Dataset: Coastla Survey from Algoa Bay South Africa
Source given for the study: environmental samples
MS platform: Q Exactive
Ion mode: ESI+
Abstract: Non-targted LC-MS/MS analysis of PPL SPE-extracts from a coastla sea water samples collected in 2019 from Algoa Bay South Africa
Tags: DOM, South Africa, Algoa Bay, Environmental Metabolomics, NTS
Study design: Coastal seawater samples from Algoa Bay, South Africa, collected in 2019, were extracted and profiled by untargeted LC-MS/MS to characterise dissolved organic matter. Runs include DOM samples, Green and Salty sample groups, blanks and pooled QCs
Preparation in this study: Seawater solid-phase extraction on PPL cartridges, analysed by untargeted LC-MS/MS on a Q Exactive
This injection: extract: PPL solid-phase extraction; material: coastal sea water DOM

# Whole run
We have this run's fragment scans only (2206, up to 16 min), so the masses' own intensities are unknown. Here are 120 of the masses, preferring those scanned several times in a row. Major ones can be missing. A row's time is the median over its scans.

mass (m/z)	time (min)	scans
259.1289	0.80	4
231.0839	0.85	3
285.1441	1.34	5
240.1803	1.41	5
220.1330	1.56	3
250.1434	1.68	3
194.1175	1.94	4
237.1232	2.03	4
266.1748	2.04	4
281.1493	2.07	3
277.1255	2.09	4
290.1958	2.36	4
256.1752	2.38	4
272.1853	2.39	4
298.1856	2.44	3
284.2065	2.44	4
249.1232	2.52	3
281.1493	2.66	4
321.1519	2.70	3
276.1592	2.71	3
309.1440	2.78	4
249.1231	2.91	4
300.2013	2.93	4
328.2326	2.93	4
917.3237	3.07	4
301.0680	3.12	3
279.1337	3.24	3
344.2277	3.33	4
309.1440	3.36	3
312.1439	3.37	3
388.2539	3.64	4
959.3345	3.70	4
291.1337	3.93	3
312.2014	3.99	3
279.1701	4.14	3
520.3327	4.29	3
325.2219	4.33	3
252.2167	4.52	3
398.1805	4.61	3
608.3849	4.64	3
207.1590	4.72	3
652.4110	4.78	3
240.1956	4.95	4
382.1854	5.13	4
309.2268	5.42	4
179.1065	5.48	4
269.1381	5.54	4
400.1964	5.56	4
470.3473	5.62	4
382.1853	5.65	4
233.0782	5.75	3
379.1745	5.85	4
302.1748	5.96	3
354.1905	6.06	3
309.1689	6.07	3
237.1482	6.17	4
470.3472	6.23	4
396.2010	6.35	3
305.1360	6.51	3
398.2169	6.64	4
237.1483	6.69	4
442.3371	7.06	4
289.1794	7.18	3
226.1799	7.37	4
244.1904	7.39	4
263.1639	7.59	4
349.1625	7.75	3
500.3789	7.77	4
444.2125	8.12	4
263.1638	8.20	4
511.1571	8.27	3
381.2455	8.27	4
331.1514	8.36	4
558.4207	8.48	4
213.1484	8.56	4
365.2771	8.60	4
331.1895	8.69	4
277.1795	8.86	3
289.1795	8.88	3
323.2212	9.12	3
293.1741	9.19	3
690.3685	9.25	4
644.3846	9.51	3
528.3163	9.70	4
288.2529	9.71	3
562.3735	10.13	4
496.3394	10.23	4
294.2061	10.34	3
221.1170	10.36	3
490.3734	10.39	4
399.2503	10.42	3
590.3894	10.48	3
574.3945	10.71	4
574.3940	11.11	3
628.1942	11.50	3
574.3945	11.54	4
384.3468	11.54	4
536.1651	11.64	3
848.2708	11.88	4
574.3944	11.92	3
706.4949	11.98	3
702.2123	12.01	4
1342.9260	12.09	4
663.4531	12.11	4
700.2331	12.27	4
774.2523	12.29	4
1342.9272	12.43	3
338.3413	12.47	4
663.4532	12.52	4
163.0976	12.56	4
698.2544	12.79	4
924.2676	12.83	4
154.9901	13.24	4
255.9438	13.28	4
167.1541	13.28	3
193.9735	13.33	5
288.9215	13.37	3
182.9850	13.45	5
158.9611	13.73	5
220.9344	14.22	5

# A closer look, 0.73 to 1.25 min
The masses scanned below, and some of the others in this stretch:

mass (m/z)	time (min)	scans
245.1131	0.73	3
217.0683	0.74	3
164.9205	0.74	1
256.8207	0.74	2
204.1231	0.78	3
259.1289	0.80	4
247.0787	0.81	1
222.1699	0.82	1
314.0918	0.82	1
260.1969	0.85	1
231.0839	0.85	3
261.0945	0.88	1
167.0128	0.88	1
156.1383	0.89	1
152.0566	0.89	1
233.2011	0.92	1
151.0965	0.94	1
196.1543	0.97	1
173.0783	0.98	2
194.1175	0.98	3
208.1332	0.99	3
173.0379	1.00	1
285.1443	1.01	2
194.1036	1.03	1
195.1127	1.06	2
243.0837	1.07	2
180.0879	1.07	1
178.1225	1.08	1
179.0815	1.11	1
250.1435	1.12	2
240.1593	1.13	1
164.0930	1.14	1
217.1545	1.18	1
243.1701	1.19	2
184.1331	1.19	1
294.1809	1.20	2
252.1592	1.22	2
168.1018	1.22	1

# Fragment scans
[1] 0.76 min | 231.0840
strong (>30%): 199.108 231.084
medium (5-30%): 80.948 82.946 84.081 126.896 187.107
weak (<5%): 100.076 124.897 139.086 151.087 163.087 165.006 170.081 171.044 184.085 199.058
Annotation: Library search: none. Formula: undetermined. By mass alone: 163.087 C9H11N2O+, 151.087 C8H11N2O+, 84.081 C5H10N+. Commonly read as 84.081 (lysine or pipecolate immonium), though other structures fit.

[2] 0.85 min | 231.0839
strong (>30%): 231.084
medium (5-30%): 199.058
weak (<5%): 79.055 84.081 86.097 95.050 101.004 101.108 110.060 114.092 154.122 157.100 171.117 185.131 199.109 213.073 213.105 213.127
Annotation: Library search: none. Formula: undetermined. Precursor loses H2O to 213.073, CH4O to 199.058. By mass alone: 171.117 C13H15+, 110.060 C6H8NO+, 95.050 C6H7O+, 84.081 C5H10N+, 79.055 C6H7+. Commonly read as 84.081 (lysine or pipecolate immonium), though other structures fit.

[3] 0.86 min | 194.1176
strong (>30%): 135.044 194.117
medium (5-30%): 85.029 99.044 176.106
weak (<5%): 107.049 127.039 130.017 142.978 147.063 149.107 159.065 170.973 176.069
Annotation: Ion formula C11H16NO2+; adduct and structure open.
Assigned peaks:
- 85.029 C4H5O2+
- 99.044 C5H7O2+
- 107.049 C7H7O+
- 135.044 C8H7O2+
- 176.106 C11H14NO+
- 194.117 precursor

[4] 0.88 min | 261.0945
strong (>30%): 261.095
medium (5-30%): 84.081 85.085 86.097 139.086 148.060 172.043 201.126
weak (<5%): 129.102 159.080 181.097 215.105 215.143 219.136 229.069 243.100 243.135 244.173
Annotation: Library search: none. Formula: undetermined. Precursor loses CH4O to 229.069. By mass alone: 129.102 C6H13N2O+, 86.097 C5H12N+, 84.081 C5H10N+. Commonly read as 86.097 (leucine or isoleucine immonium), 84.081 (lysine or pipecolate immonium), though other structures fit.

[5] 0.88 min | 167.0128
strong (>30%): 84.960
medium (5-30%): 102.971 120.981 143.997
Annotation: Reads as inorganic or metal-containing ion.

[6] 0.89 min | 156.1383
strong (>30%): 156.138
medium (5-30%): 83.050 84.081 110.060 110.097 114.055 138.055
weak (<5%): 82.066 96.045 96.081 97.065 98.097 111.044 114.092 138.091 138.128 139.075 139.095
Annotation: Ion C9H18NO+, likely [M+H]+ of C9H17NO; structure open.
Assigned peaks:
- 82.066 C5H8N+
- 83.050 C5H7O+
- 84.081 C5H10N+
- 96.081 C6H10N+
- 97.065 C6H9O+
- 98.097 C6H12N+
- 110.097 C7H12N+
- 114.092 C6H12NO+
- 138.128 C9H16N+
- 156.138 precursor

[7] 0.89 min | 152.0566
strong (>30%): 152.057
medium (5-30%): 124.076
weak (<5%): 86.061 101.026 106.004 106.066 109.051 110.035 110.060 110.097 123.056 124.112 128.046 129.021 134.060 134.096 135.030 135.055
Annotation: Ion formula C5H6N5O+; adduct and structure open.

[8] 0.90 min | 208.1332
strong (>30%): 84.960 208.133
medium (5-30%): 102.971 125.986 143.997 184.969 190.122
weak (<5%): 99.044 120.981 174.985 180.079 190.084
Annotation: Tentative composition C12H18NO2+. This spectrum alone may not be enough to confirm it.

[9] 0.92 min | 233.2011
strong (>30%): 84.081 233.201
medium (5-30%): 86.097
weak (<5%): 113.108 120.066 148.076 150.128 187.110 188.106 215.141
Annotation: Ion C15H25N2+, likely [M+H]+ of C15H24N2; structure open.
Assigned peaks:
- 84.081 C5H10N+
- 86.097 C5H12N+
- 113.108 C6H13N2+
- 150.128 C10H16N+
- 233.201 precursor

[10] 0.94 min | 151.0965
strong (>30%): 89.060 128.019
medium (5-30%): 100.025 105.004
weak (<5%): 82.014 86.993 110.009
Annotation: Likely Triethylene glycol, OCCOCCOCCO (C6H14O4, [M+H]+).
Assigned peaks:
- 89.060 C4H9O2+
Structure candidates for C6H14O4 [M+H]+, most likely first:
- Triethylene glycol, OCCOCCOCCO 80%
- other 20%

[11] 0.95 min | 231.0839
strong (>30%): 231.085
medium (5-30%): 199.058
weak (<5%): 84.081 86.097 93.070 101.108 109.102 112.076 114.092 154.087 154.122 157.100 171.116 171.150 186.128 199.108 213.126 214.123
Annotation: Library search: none. Formula: undetermined. Precursor loses CH4O to 199.058. By mass alone: 154.087 C8H12NO2+, 112.076 C6H10NO+, 93.070 C7H9+, 84.081 C5H10N+. Commonly read as 84.081 (lysine or pipecolate immonium), though other structures fit.

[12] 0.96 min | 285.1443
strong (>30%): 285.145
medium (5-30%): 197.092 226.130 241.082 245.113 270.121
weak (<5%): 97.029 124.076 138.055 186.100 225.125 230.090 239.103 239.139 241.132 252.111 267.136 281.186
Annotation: Ion C13H21N2O5+, likely [M+H]+ of C13H20N2O5; structure open. Class: Carboxylic acids and derivatives.
Assigned peaks:
- 97.029 C5H5O2+
- 124.076 C7H10NO+
- 138.055 C7H8NO2+
- 197.092 C9H13N2O3+
- 239.103 C11H15N2O4+
- 239.139 C12H19N2O3+
- 241.082 C10H13N2O5+
- 245.113 C10H17N2O5+
- 270.121 C12H18N2O5+•
- 285.145 precursor
Structure candidates for C13H20N2O5 [M+H]+, most likely first:
- Palythene, CC=CNC1=C(OC)C(=NCC(=O)O)CC(O)(CO)C1 48%
- other 52%

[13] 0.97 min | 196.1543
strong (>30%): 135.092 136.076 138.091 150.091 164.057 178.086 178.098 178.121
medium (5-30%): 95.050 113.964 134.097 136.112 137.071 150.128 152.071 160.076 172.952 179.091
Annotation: Tentative composition C8H22NO4+. This spectrum alone may not be enough to confirm it.

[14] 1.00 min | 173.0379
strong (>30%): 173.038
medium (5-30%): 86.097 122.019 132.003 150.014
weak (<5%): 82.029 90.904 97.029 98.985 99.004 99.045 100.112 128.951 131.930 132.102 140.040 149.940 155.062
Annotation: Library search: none. Formula: undetermined. By mass alone: 99.045 C5H7O2+, 97.029 C5H5O2+, 82.029 C4H4NO+.

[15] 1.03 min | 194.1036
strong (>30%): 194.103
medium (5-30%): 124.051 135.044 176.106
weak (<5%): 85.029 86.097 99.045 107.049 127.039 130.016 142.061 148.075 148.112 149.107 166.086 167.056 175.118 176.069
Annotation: Tentative composition C8H12N5O+.

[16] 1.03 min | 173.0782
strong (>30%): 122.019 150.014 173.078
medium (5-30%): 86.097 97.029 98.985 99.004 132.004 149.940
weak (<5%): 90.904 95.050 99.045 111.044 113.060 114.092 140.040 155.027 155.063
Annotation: Elutes with scan 10, and the two masses fit one molecule, C6H14O4, as [M+H]+ there and [M+Na]+ here. From this scan alone: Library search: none. Formula: undetermined. By mass alone: 99.045 C5H7O2+, 97.029 C5H5O2+.

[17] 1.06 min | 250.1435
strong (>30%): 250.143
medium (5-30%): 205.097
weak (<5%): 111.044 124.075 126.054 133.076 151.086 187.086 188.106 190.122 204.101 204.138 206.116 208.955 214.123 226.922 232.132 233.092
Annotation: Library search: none. Formula: undetermined. Precursor loses 2 H2O to 214.123, CH2O2 to 204.138, C2H4O2 to 190.122.

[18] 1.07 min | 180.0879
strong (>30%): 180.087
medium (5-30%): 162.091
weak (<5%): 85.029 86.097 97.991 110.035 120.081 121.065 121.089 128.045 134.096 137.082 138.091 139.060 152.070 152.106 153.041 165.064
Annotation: Ion C7H10N5O+, likely [M+H]+ of C7H9N5O; structure open.

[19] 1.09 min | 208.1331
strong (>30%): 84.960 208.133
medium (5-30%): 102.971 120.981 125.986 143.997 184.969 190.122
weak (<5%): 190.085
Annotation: Tentative composition C12H18NO2+. This spectrum alone may not be enough to confirm it.

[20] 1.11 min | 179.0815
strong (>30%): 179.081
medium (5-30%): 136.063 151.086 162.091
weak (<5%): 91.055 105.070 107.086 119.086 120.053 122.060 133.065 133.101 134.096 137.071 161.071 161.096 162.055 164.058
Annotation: Tentative composition C9H11N2O2+.
Assigned peaks:
- 91.055 C7H7+
- 105.070 C8H9+
- 107.086 C8H11+
- 122.060 C7H8NO+
- 136.063 C7H8N2O+•
- 137.071 C7H9N2O+
- 151.086 C8H11N2O+
- 161.071 C9H9N2O+
- 162.055 C9H8NO2+
- 164.058 C8H8N2O2+•
- 179.081 precursor

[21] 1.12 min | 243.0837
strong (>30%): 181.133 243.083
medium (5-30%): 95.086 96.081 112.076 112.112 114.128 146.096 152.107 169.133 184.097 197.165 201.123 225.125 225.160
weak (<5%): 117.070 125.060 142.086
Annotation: Tentative composition C9H16NaO6+. Another ion of the same compound would help confirm this.

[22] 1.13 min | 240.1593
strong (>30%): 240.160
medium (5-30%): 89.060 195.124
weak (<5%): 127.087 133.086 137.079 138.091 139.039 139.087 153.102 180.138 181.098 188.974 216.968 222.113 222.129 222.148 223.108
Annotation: Tentative composition C13H22NO3+.

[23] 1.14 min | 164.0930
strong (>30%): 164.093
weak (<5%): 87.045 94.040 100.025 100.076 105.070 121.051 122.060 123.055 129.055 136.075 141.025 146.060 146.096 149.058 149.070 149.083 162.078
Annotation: Ion C7H10N5+, likely [M+H]+ of C7H9N5; structure open.

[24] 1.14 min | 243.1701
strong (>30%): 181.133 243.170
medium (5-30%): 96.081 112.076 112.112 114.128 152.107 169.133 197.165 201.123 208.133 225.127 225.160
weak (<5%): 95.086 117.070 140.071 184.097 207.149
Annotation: Ion formula C12H23N2O3+; adduct and structure open.
Assigned peaks:
- 95.086 C7H11+
- 96.081 C6H10N+
- 112.076 C6H10NO+
- 112.112 C7H14N+
- 114.128 C7H16N+
- 117.070 C9H9+
- 140.071 C7H10NO2+
- 152.107 C9H14NO+
- 169.133 C9H17N2O+
- 181.133 C10H17N2O+
- 184.097 C9H14NO3+
- 197.165 C11H21N2O+
- 201.123 C9H17N2O3+
- 207.149 C12H19N2O+
- 208.133 C12H18NO2+
- 225.160 C12H21N2O2+
- 243.170 precursor

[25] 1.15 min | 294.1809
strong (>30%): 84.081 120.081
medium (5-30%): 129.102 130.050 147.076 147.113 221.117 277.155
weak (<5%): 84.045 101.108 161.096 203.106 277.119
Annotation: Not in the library, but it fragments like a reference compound (NCCCCC(NC(=O)Cc1ccccc1)C(=O)O) offset by +29.0265 = +CH3N. 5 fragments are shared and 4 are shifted. Likely C15H23N3O3, observed as [M+H]+. Treat the relationship as a lead only.
Assigned peaks:
- 84.081 C5H10N+
- 101.108 C5H13N2+
- 120.081 C8H10N+
- 129.102 C6H13N2O+
- 147.113 C6H15N2O2+
- 277.155 C15H21N2O3+

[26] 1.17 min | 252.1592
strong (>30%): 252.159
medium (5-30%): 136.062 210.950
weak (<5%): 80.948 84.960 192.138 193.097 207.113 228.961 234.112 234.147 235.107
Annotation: Tentative composition C14H22NO3+. Another ion of the same compound would help confirm this.

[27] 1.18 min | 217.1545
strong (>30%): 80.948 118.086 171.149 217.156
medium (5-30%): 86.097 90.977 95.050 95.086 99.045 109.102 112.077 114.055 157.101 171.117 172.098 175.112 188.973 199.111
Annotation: Ion C10H21N2O3+, likely [M+H]+ of C10H20N2O3; structure open.

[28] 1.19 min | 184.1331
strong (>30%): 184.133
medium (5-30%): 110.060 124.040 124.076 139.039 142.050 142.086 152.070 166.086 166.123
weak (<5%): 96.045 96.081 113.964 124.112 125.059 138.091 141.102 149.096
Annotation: Ion C10H18NO2+, likely [M+H]+ of C10H17NO2; structure open.
Assigned peaks:
- 96.045 C5H6NO+
- 96.081 C6H10N+
- 110.060 C6H8NO+
- 124.076 C7H10NO+
- 124.112 C8H14N+
- 125.059 C7H9O2+
- 138.091 C8H12NO+
- 142.086 C7H12NO2+
- 149.096 C10H13O+
- 166.123 C10H16NO+
- 184.133 precursor

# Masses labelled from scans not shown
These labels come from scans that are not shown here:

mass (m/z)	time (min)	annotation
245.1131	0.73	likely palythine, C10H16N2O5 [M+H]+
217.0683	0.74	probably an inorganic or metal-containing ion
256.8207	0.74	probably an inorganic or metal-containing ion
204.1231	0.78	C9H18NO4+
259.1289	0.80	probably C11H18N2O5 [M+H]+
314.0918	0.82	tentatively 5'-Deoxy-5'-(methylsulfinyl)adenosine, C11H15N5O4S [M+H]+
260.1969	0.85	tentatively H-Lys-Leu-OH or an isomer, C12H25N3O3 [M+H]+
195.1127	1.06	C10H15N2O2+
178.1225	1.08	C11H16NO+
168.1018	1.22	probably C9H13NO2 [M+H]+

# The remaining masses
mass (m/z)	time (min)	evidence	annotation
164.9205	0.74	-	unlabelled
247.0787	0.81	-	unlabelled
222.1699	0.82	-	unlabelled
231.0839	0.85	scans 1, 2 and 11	unlabelled
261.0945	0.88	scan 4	unlabelled
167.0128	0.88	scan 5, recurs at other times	probably an inorganic or metal-containing ion (perhaps background, or a peak's tail)
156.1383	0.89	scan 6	probably C9H17NO [M+H]+
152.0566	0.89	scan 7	probably C5H6N5O+
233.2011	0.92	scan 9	probably C15H24N2 [M+H]+
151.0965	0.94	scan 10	likely Triethylene glycol, C6H14O4 [M+H]+, usually a lab contaminant
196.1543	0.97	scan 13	tentatively C8H22NO4+
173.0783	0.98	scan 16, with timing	probably [M+Na]+ of the molecule that gives 151.0965 (likely Triethylene glycol), usually a lab contaminant
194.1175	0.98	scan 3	C11H16NO2+
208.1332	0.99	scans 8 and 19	tentatively C12H18NO2+
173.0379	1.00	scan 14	unlabelled
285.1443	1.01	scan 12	probably C13H20N2O5 [M+H]+
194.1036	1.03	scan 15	tentatively C8H12N5O+
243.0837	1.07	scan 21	tentatively C9H16NaO6+
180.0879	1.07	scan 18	probably C7H9N5O [M+H]+
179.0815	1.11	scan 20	tentatively C9H11N2O2+
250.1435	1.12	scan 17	unlabelled
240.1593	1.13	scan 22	tentatively C13H22NO3+
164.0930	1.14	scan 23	probably C7H9N5 [M+H]+
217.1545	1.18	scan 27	probably C10H20N2O3 [M+H]+
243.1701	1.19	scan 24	C12H23N2O3+
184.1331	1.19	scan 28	probably C10H17NO2 [M+H]+
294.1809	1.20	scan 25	probably C15H23N3O3 [M+H]+
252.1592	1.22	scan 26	tentatively C14H22NO3+

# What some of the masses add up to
- At 0.94 min, 2 masses probably come from one molecule, likely Triethylene glycol (C6H14O4), usually a lab contaminant: 151.0965 [M+H]+ and 173.0783 [M+Na]+.